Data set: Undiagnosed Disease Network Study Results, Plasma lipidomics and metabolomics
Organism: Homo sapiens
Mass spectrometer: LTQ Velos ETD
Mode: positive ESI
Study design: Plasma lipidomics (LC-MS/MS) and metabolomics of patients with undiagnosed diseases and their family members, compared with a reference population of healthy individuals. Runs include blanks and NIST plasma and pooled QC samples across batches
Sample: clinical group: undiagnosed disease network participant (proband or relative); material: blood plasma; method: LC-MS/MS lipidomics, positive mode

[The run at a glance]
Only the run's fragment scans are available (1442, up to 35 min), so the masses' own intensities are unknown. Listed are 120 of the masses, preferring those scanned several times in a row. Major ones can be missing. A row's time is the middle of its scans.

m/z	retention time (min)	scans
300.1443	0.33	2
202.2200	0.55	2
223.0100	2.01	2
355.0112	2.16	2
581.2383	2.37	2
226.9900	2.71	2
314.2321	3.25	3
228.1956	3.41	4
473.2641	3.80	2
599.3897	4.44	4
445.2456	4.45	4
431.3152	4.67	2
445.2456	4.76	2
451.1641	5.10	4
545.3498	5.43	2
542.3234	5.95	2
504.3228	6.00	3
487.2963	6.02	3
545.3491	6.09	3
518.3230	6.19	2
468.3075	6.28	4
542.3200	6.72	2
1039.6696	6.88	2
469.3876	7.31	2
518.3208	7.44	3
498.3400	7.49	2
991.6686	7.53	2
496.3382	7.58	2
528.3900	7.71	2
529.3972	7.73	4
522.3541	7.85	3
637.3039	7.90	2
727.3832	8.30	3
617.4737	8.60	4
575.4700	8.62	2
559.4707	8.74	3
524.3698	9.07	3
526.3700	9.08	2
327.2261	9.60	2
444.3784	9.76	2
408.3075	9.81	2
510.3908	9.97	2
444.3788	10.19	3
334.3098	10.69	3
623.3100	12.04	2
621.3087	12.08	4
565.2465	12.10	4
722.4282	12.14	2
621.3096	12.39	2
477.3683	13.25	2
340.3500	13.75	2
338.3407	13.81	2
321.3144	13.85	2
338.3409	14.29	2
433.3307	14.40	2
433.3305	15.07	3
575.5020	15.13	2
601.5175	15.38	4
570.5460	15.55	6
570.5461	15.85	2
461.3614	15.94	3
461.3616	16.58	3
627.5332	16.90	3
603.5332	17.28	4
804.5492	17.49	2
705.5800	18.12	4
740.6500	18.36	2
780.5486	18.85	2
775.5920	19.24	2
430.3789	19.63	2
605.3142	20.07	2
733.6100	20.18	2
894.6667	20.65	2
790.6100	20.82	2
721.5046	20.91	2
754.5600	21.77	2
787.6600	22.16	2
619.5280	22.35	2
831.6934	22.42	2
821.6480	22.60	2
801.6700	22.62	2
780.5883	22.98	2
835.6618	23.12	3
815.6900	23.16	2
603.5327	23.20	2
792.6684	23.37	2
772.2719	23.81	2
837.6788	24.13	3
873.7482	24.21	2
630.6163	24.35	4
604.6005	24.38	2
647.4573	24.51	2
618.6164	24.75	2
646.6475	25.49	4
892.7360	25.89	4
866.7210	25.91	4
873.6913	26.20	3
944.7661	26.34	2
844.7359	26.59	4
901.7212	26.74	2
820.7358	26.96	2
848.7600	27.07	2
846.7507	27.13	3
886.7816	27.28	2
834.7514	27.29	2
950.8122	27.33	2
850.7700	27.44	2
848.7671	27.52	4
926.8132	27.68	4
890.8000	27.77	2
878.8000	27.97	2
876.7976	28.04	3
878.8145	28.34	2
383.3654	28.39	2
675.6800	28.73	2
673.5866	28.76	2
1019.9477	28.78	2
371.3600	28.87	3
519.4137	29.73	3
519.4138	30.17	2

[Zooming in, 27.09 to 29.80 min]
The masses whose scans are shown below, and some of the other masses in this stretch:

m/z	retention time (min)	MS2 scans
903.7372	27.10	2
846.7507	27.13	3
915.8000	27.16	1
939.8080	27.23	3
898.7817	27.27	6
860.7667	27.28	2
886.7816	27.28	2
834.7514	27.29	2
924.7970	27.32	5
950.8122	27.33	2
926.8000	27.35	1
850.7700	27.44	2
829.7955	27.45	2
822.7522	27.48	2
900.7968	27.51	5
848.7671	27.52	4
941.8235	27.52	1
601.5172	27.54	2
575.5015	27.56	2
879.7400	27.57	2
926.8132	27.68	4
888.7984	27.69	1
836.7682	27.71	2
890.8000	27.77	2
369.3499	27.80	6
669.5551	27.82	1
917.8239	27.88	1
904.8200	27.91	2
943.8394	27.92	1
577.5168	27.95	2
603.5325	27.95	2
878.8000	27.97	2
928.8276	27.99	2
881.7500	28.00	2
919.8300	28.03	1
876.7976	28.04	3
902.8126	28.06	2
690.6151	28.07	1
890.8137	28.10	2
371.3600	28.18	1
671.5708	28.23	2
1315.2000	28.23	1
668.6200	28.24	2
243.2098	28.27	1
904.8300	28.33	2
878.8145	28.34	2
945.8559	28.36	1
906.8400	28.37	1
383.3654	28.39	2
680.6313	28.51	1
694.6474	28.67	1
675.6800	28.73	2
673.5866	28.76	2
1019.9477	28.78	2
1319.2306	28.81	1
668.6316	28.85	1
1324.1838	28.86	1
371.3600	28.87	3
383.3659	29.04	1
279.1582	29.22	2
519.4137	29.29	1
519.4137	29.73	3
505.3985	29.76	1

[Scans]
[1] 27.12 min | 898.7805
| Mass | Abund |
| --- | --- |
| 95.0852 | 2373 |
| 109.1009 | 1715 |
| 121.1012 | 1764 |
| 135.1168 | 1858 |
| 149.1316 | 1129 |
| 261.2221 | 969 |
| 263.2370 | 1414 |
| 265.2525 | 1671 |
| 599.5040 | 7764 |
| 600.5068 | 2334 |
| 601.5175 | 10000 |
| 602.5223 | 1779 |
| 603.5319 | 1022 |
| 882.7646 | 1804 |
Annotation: Lipid: TG 54:5 (C57H100O6, [M+NH4]+).
Fragment ions:
882.7646: C57H102O6+•
603.5319: C39H71O4+
601.5175: C39H69O4+
599.5040: C39H67O4+
265.2525: C18H33O+
263.2370: C18H31O+
261.2221: C18H29O+
149.1316: C11H17+
135.1168: C10H15+
121.1012: C9H13+
109.1009: C8H13+
95.0852: C7H11+

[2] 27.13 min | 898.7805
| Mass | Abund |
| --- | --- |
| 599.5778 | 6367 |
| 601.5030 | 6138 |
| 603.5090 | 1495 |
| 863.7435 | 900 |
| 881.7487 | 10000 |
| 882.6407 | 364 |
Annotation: The ion is C57H104NO6+. This scan alone may not settle the call.

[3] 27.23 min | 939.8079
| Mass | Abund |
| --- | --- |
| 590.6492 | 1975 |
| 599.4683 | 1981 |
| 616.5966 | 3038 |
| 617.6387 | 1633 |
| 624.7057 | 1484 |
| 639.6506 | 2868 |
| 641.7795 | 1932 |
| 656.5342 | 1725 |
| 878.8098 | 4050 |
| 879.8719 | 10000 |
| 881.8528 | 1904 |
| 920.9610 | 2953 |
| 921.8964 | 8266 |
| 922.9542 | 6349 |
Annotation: Ion formula probably C59H107N2O6+. Another ion of the same compound would help confirm this.

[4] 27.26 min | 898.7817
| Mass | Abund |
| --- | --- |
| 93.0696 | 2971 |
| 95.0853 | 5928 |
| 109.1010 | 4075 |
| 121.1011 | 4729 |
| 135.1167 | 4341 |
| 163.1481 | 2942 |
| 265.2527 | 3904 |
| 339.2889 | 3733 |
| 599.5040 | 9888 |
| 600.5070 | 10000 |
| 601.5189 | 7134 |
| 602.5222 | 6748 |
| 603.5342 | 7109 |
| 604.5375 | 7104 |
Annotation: [M+NH4]+ of TG 54:5, C57H100O6 (rule-based lipid annotation).
Fragment ions:
603.5342: C39H71O4+
601.5189: C39H69O4+
599.5040: C39H67O4+
339.2889: C21H39O3+
265.2527: C18H33O+
163.1481: C12H19+
135.1167: C10H15+
121.1011: C9H13+
109.1010: C8H13+
95.0853: C7H11+
93.0696: C7H9+

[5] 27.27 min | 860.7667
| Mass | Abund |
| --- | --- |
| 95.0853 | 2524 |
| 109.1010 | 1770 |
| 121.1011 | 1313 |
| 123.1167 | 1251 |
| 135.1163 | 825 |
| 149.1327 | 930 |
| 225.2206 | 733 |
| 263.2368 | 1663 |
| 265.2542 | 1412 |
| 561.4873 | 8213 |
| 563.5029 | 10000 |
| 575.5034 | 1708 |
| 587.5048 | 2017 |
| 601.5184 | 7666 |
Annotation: [M+NH4]+ of TG 51:3, C54H98O6 (rule-based lipid annotation).
Fragment ions:
601.5184: C39H69O4+
587.5048: C38H67O4+
575.5034: C37H67O4+
563.5029: C36H67O4+
561.4873: C36H65O4+
263.2368: C18H31O+
225.2206: C15H29O+
149.1327: C11H17+
135.1163: C10H15+
123.1167: C9H15+
121.1011: C9H13+
109.1010: C8H13+
95.0853: C7H11+

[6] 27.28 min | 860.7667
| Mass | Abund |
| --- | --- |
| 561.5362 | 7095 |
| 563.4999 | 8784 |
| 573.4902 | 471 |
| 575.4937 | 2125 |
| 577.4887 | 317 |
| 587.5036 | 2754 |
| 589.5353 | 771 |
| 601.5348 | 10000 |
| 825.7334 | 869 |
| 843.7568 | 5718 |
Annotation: The ion is C54H102NO6+.

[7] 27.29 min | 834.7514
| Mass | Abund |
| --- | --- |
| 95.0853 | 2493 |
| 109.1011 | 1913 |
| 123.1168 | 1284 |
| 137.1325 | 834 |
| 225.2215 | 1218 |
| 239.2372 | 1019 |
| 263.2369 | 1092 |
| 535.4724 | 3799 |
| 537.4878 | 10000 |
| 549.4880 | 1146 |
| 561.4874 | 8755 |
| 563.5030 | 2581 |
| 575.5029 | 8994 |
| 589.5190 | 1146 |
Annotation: [M+NH4]+ of TG 49:2, C52H96O6 (rule-based lipid annotation).
Fragment ions:
589.5190: C38H69O4+
575.5029: C37H67O4+
563.5030: C36H67O4+
561.4874: C36H65O4+
549.4880: C35H65O4+
537.4878: C34H65O4+
535.4724: C34H63O4+
263.2369: C18H31O+
239.2372: C16H31O+
225.2215: C15H29O+
137.1325: C10H17+
123.1168: C9H15+
109.1011: C8H13+
95.0853: C7H11+

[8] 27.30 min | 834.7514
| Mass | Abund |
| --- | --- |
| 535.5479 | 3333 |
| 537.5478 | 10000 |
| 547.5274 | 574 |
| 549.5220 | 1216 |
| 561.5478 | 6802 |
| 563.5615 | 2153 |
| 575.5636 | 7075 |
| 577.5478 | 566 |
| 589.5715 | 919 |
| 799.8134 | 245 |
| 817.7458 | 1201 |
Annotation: Ion formula probably C52H100NO6+. Confidence 0.85.
Fragment ions:
549.5220: C36H69O3+

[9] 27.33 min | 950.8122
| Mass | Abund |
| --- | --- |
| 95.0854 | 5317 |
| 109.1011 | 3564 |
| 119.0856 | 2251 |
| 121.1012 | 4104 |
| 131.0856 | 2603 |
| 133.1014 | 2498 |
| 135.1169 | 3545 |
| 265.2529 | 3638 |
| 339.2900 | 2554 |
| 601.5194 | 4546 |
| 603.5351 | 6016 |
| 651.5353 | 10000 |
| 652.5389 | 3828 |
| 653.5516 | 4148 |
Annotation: Lipid: TG 58:7 (C61H104O6, [M+NH4]+). Only the total of carbons and double bonds is known.
Fragment ions:
653.5516: C43H73O4+
651.5353: C43H71O4+
603.5351: C39H71O4+
601.5194: C39H69O4+
339.2900: C21H39O3+
265.2529: C18H33O+
135.1169: C10H15+
133.1014: C10H13+
131.0856: C10H11+
121.1012: C9H13+
119.0856: C9H11+
109.1011: C8H13+
95.0854: C7H11+

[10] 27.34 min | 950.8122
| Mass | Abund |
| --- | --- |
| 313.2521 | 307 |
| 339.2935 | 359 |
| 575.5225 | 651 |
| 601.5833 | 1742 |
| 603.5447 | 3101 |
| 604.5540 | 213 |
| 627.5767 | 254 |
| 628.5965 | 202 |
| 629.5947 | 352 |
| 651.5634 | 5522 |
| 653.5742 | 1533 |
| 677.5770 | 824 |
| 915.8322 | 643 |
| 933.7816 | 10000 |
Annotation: Ion formula probably C61H108NO6+. This scan alone may not settle the call.

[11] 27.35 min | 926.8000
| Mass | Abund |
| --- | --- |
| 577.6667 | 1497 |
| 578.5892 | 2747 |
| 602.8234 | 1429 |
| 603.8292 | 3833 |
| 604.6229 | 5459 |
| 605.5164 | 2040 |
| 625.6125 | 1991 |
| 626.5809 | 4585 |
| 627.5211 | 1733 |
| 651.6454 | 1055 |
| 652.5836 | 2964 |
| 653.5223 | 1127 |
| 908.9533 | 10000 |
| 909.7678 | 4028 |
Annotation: Ion formula probably C59H106NO6+. What was isolated is the M+2 isotope of that ion.

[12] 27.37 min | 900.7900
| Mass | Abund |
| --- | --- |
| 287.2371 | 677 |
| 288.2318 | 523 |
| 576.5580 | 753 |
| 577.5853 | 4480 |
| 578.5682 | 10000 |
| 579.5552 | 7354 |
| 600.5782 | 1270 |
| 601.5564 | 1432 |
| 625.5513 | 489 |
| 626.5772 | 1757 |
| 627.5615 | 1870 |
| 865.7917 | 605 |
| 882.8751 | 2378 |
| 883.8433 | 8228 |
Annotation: Ion formula probably C57H104NO6+. What was isolated is the M+2 isotope of that ion.

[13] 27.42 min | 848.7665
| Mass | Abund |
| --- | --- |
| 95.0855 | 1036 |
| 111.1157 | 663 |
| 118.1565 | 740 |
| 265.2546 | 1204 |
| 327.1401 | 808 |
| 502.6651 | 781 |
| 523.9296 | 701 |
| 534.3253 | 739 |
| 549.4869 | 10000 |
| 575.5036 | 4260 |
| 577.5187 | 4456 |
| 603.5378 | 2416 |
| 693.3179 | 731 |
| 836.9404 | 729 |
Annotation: Lipid: TG 50:2 (C53H98O6, [M+NH4]+). Sum composition; the individual chains are not resolved.
Fragment ions:
577.5187: C37H69O4+
575.5036: C37H67O4+
549.4869: C35H65O4+
95.0855: C7H11+

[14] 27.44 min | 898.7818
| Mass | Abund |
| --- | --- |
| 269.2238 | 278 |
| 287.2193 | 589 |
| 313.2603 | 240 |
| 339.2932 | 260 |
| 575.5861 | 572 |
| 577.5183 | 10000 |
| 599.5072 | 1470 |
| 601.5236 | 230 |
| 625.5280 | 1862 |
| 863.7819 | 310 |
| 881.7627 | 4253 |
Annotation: Ion formula probably C57H104NO6+.
Fragment ions:
881.7627: C57H101O6+ (loss of NH3)
577.5183: C37H69O4+

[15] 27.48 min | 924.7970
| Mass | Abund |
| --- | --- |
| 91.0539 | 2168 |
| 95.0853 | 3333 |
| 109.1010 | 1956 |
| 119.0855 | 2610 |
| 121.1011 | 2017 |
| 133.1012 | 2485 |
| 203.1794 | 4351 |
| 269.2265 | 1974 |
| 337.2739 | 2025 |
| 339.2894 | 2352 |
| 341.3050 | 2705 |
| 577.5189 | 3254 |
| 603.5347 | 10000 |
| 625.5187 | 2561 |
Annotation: triacylglycerol; TG 56:6; C59H102O6; [M+NH4]+.
Fragment ions:
625.5187: C41H69O4+
603.5347: C39H71O4+
577.5189: C37H69O4+
341.3050: C21H41O3+
339.2894: C21H39O3+
337.2739: C21H37O3+
269.2265: C20H29+
203.1794: C15H23+
133.1012: C10H13+
121.1011: C9H13+
119.0855: C9H11+
109.1010: C8H13+
95.0853: C7H11+
91.0539: C7H7+

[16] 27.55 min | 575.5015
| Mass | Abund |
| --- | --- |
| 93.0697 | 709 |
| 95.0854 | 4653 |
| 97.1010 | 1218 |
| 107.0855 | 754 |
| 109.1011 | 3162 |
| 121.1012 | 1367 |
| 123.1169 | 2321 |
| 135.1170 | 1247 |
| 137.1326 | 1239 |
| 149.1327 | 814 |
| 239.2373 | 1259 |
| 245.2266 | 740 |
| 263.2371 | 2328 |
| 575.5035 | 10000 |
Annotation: The ion is C37H67O4+. Confidence 0.99.
Fragment ions:
575.5035: precursor
263.2371: C18H31O+
245.2266: C18H29+
239.2373: C16H31O+
149.1327: C11H17+
137.1326: C10H17+
135.1170: C10H15+
123.1169: C9H15+
121.1012: C9H13+
109.1011: C8H13+
107.0855: C8H11+
97.1010: C7H13+
95.0854: C7H11+
93.0697: C7H9+

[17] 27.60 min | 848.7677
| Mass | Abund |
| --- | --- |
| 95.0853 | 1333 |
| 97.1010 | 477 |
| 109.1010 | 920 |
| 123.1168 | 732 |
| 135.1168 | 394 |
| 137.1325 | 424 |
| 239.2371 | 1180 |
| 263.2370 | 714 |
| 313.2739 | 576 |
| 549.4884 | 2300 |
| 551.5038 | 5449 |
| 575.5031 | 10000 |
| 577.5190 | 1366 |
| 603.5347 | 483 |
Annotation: Lipid: TG 50:2 (C53H98O6, [M+NH4]+).
Fragment ions:
603.5347: C39H71O4+
577.5190: C37H69O4+
575.5031: C37H67O4+
551.5038: C35H67O4+
549.4884: C35H65O4+
313.2739: C19H37O3+
263.2370: C18H31O+
239.2371: C16H31O+
137.1325: C10H17+
123.1168: C9H15+
109.1010: C8H13+
97.1010: C7H13+
95.0853: C7H11+

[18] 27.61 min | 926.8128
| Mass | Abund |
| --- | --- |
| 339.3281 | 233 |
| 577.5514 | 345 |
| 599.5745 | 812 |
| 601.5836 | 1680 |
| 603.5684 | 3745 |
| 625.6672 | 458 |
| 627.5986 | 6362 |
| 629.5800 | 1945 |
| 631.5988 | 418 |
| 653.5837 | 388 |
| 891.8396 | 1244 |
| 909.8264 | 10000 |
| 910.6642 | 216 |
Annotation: Ion formula probably C59H108NO6+. This scan alone may not settle the call.

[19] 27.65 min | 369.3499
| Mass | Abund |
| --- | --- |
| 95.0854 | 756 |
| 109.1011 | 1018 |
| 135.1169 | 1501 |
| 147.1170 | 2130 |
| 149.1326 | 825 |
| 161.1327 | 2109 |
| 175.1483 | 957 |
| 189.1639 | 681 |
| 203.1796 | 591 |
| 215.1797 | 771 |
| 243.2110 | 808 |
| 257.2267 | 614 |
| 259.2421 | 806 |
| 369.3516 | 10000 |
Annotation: The ion is C27H45+. Confidence 1.00. Likely class: Steroids and steroid derivatives.
Fragment ions:
369.3516: precursor
259.2421: C19H31+
257.2267: C19H29+
243.2110: C18H27+
215.1797: C16H23+
203.1796: C15H23+
189.1639: C14H21+
175.1483: C13H19+
161.1327: C12H17+
149.1326: C11H17+
147.1170: C11H15+
135.1169: C10H15+
109.1011: C8H13+
95.0854: C7H11+

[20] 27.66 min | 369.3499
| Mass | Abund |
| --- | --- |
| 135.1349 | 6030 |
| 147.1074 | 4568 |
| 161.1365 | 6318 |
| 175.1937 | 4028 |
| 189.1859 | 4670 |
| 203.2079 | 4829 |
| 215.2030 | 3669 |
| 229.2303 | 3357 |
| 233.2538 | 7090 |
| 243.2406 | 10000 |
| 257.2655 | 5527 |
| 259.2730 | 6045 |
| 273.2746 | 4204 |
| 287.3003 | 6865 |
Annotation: The ion is C27H45+. This scan alone may not settle the call. Much of the strong signal is not assigned to this ion.

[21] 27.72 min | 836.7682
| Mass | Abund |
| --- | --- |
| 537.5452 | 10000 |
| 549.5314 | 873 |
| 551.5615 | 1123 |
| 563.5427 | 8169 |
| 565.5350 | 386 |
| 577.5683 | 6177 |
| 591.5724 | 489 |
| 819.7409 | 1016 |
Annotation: Ion formula probably C52H102NO6+. This scan alone may not settle the call. Confidence 0.73.
Fragment ions:
819.7409: C52H99O6+ (loss of NH3)
591.5724: C39H75O3+
563.5427: C37H71O3+

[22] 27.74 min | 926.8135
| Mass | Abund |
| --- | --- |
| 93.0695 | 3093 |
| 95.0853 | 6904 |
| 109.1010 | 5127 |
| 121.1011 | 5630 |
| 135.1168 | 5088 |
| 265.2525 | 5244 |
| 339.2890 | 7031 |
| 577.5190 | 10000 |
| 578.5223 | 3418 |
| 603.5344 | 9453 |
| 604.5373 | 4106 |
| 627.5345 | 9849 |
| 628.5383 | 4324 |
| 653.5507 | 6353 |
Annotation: Lipid: TG 56:5 (C59H104O6, [M+NH4]+). Sum composition; the individual chains are not resolved.
Fragment ions:
653.5507: C43H73O4+
627.5345: C41H71O4+
603.5344: C39H71O4+
577.5190: C37H69O4+
339.2890: C21H39O3+
265.2525: C18H33O+
135.1168: C10H15+
121.1011: C9H13+
109.1010: C8H13+
95.0853: C7H11+
93.0695: C7H9+

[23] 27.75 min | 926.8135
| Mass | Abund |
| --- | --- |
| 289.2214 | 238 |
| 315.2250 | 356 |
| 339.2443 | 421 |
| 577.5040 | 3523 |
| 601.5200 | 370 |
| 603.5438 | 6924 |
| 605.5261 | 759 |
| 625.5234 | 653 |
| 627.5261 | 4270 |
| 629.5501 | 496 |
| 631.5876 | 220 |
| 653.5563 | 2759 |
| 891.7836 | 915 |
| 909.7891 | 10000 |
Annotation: The ion is C59H108NO6+. Confidence 0.97. Likely class: Glycerolipids. This scan alone may not settle the call.
Fragment ions:
909.7891: C59H105O6+ (loss of NH3)
891.7836: C59H103O5+ (loss of H2O + NH3)
629.5501: C41H73O4+
577.5040: C36H67NO4+•

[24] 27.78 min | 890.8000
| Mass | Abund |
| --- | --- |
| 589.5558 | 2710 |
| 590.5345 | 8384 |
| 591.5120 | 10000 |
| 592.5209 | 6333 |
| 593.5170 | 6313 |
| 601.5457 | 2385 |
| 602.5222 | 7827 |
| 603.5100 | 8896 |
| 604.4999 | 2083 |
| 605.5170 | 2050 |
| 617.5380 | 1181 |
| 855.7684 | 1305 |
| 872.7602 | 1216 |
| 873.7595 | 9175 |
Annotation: Ion formula probably C56H106NO6+. What was isolated is the M+2 isotope of that ion.

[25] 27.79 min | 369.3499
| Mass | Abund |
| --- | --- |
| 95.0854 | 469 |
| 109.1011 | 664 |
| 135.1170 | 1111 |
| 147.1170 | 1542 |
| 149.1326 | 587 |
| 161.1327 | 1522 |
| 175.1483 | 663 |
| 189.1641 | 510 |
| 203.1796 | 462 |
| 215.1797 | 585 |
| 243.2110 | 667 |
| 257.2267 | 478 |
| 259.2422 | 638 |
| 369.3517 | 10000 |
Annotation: The ion is C27H45+. Confidence 1.00.
Fragment ions:
369.3517: precursor
259.2422: C19H31+
257.2267: C19H29+
243.2110: C18H27+
215.1797: C16H23+
203.1796: C15H23+
189.1641: C14H21+
175.1483: C13H19+
161.1327: C12H17+
149.1326: C11H17+
147.1170: C11H15+
135.1170: C10H15+
109.1011: C8H13+
95.0854: C7H11+

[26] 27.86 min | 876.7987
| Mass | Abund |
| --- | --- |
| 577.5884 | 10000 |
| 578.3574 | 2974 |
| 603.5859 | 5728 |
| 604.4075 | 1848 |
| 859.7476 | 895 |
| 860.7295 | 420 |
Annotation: Ion formula probably C55H106NO6+. Much of the strong signal is not assigned to this ion.

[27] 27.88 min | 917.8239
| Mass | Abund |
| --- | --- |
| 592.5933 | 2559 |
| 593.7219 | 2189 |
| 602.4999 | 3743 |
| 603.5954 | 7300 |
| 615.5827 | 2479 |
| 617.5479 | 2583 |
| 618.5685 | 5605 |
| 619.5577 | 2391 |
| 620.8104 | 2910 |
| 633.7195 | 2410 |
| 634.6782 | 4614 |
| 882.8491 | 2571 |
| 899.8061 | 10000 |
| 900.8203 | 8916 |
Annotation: Ion formula probably C57H109N2O6+. Another ion of the same compound would help confirm this.

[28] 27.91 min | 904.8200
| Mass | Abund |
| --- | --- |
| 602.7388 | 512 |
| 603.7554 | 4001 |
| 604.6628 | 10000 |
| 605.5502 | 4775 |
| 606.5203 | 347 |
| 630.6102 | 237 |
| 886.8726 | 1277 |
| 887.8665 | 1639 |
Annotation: The ion is C57H108NO6+. What was isolated is the M+2 isotope of that ion.

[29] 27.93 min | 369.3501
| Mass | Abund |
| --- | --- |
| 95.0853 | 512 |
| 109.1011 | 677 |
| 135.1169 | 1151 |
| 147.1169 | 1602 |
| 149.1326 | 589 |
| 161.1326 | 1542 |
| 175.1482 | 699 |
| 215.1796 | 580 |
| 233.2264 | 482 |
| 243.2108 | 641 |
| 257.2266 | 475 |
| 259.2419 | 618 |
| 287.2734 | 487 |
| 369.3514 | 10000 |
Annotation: The ion is C27H45+. Confidence 1.00.
Fragment ions:
369.3514: precursor
287.2734: C21H35+ (loss of C6H10)
259.2419: C19H31+
257.2266: C19H29+
243.2108: C18H27+
233.2264: C17H29+
215.1796: C16H23+
175.1482: C13H19+
161.1326: C12H17+
149.1326: C11H17+
147.1169: C11H15+
135.1169: C10H15+
109.1011: C8H13+
95.0853: C7H11+

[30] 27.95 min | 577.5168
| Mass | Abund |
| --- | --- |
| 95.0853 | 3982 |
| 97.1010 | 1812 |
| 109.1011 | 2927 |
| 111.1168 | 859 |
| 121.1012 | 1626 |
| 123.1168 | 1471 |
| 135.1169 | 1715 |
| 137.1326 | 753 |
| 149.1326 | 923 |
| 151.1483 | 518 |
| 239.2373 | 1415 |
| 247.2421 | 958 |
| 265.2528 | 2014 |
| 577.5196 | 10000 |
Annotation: The ion is C37H69O4+. Confidence 1.00.
Fragment ions:
577.5196: precursor
265.2528: C18H33O+
247.2421: C18H31+
239.2373: C16H31O+
151.1483: C11H19+
149.1326: C11H17+
137.1326: C10H17+
135.1169: C10H15+
123.1168: C9H15+
121.1012: C9H13+
111.1168: C8H15+
109.1011: C8H13+
97.1010: C7H13+
95.0853: C7H11+

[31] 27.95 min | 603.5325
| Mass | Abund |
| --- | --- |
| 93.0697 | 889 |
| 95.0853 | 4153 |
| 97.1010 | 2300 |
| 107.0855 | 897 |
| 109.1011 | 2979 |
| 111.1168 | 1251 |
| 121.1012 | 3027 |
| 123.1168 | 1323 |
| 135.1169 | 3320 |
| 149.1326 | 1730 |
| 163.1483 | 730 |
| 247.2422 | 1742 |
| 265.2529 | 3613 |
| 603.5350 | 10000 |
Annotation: The ion is C39H71O4+. Confidence 1.00.
Fragment ions:
603.5350: precursor
265.2529: C18H33O+
247.2422: C18H31+
163.1483: C12H19+
149.1326: C11H17+
135.1169: C10H15+
123.1168: C9H15+
121.1012: C9H13+
111.1168: C8H15+
109.1011: C8H13+
107.0855: C8H11+
97.1010: C7H13+
95.0853: C7H11+
93.0697: C7H9+

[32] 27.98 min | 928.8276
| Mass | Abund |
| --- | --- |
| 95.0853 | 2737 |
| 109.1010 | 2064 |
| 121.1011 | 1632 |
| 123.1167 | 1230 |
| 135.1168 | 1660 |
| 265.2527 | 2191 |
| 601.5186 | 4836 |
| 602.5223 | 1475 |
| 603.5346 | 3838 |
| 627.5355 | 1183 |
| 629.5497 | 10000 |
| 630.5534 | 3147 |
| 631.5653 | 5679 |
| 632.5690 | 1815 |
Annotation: triacylglycerol; TG 56:4; C59H106O6; [M+NH4]+.
Fragment ions:
631.5653: C41H75O4+
629.5497: C41H73O4+
627.5355: C41H71O4+
603.5346: C39H71O4+
601.5186: C39H69O4+
265.2527: C18H33O+
135.1168: C10H15+
123.1167: C9H15+
121.1011: C9H13+
109.1010: C8H13+
95.0853: C7H11+

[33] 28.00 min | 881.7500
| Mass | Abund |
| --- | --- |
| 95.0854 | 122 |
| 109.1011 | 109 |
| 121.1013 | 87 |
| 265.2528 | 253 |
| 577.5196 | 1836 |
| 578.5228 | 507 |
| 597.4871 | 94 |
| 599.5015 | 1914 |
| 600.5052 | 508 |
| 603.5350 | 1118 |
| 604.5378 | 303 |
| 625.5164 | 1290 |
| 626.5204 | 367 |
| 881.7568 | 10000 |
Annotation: Likely formula C55H102O6 ([M+Na]+, ion C55H102NaO6+). Confidence 0.96. Likely class: Glycerolipids.
Fragment ions:
881.7568: precursor
625.5164: C39H70NaO4+
597.4871: C37H66NaO4+
265.2528: C18H33O+
121.1013: C9H13+
109.1011: C8H13+
95.0854: C7H11+

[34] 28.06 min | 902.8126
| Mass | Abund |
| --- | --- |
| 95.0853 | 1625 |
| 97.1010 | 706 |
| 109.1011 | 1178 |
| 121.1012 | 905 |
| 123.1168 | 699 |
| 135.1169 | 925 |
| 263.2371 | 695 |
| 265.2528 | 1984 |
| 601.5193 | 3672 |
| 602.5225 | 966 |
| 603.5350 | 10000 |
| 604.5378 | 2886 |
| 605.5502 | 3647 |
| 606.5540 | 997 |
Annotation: Level 3: TG 54:3 | C57H104O6 | [M+NH4]+.
Fragment ions:
605.5502: C39H73O4+
603.5350: C39H71O4+
601.5193: C39H69O4+
265.2528: C18H33O+
263.2371: C18H31O+
135.1169: C10H15+
123.1168: C9H15+
121.1012: C9H13+
109.1011: C8H13+
97.1010: C7H13+
95.0853: C7H11+

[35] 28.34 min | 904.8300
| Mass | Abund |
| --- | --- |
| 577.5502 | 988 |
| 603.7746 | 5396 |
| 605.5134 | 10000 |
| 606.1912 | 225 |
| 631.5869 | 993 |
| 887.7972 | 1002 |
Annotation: Likely formula C57H106O6 ([M+NH4]+, ion C57H110NO6+). Confidence 0.81.
Fragment ions:
631.5869: C38H79O6+
605.5134: C38H69O5+

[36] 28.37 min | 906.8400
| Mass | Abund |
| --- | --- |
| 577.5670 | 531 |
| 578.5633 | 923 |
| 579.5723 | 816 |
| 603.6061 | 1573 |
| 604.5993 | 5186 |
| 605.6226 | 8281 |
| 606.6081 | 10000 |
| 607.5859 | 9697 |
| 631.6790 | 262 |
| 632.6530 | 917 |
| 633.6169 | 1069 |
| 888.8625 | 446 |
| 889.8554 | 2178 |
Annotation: Ion formula probably C57H110NO6+. What was isolated is the M+2 isotope of that ion.

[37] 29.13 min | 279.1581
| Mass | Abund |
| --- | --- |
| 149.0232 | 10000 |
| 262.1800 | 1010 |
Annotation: Likely formula C16H22O4 ([M+H]+, ion C16H23O4+). Confidence 0.84.
Fragment ions:
149.0232: C8H5O3+

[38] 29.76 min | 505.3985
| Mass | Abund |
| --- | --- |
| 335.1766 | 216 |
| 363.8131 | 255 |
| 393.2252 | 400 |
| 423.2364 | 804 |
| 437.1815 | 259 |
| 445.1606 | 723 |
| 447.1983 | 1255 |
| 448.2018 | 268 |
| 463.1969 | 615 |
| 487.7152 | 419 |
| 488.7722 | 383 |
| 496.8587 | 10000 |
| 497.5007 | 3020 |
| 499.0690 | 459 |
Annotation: Ion formula probably C30H53N2O4+. This scan alone may not settle the call. Much of the strong signal is not assigned to this ion.

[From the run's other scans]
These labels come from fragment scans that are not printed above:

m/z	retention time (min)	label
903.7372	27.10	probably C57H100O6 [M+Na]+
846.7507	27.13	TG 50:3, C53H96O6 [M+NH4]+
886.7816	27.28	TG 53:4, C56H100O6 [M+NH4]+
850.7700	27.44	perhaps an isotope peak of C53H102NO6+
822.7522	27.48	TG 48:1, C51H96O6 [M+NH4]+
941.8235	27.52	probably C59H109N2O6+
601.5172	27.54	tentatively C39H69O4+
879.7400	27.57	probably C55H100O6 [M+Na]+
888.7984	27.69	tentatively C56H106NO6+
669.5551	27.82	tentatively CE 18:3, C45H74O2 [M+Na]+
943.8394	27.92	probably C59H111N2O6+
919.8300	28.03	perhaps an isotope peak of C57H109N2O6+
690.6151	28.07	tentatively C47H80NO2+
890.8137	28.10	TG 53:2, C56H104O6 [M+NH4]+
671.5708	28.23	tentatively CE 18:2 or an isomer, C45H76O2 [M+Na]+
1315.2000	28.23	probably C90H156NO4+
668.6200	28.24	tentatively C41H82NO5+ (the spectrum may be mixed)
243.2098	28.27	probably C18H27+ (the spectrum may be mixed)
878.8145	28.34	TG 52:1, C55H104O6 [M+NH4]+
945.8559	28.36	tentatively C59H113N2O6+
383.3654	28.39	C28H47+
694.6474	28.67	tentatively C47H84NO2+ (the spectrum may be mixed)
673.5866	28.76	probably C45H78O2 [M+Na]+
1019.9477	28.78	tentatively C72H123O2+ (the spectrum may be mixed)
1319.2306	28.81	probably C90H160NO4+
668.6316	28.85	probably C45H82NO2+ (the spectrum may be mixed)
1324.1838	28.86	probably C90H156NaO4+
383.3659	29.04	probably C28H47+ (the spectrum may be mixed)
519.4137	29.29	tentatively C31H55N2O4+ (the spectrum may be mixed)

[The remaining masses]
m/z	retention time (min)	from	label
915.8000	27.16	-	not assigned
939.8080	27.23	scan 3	tentatively C59H107N2O6+
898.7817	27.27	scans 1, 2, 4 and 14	TG 54:5, C57H100O6 [M+NH4]+
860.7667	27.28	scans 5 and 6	TG 51:3, C54H98O6 [M+NH4]+
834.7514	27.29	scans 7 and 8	TG 49:2, C52H96O6 [M+NH4]+
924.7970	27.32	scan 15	TG 56:6, C59H102O6 [M+NH4]+
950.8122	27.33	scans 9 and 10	TG 58:7, C61H104O6 [M+NH4]+
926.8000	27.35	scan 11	perhaps an isotope peak of C59H106NO6+
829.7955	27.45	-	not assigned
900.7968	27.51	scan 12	perhaps an isotope peak of C57H104NO6+
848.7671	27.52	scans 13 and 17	TG 50:2, C53H98O6 [M+NH4]+
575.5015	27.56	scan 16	C37H67O4+
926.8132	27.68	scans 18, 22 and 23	TG 56:5, C59H104O6 [M+NH4]+
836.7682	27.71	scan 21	tentatively C52H102NO6+
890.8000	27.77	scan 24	perhaps an isotope peak of C56H106NO6+
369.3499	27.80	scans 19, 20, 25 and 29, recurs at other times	C27H45+ (perhaps background, or a peak's tail)
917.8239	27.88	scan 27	tentatively C57H109N2O6+
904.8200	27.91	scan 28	perhaps an isotope peak of C57H108NO6+
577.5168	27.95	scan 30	C37H69O4+
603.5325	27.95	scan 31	C39H71O4+
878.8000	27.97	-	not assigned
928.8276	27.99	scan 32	TG 56:4, C59H106O6 [M+NH4]+
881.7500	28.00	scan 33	probably C55H102O6 [M+Na]+
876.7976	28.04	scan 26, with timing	probably [M+NH4]+ of the molecule that gives 881.7500 (C55H102O6)
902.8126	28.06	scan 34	TG 54:3, C57H104O6 [M+NH4]+
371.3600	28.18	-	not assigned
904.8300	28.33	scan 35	probably C57H106O6 [M+NH4]+
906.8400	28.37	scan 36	perhaps an isotope peak of C57H110NO6+
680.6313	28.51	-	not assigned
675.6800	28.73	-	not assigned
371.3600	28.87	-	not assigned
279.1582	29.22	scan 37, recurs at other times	probably C16H22O4 [M+H]+ (perhaps background, or a peak's tail)
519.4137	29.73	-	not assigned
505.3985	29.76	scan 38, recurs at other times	tentatively C30H53N2O4+ (the spectrum may be mixed) (perhaps background, or a peak's tail)

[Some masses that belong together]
- At 28.00 min, 2 masses probably come from one molecule, C55H102O6: 881.7500 [M+Na]+ and 876.7976 [M+NH4]+.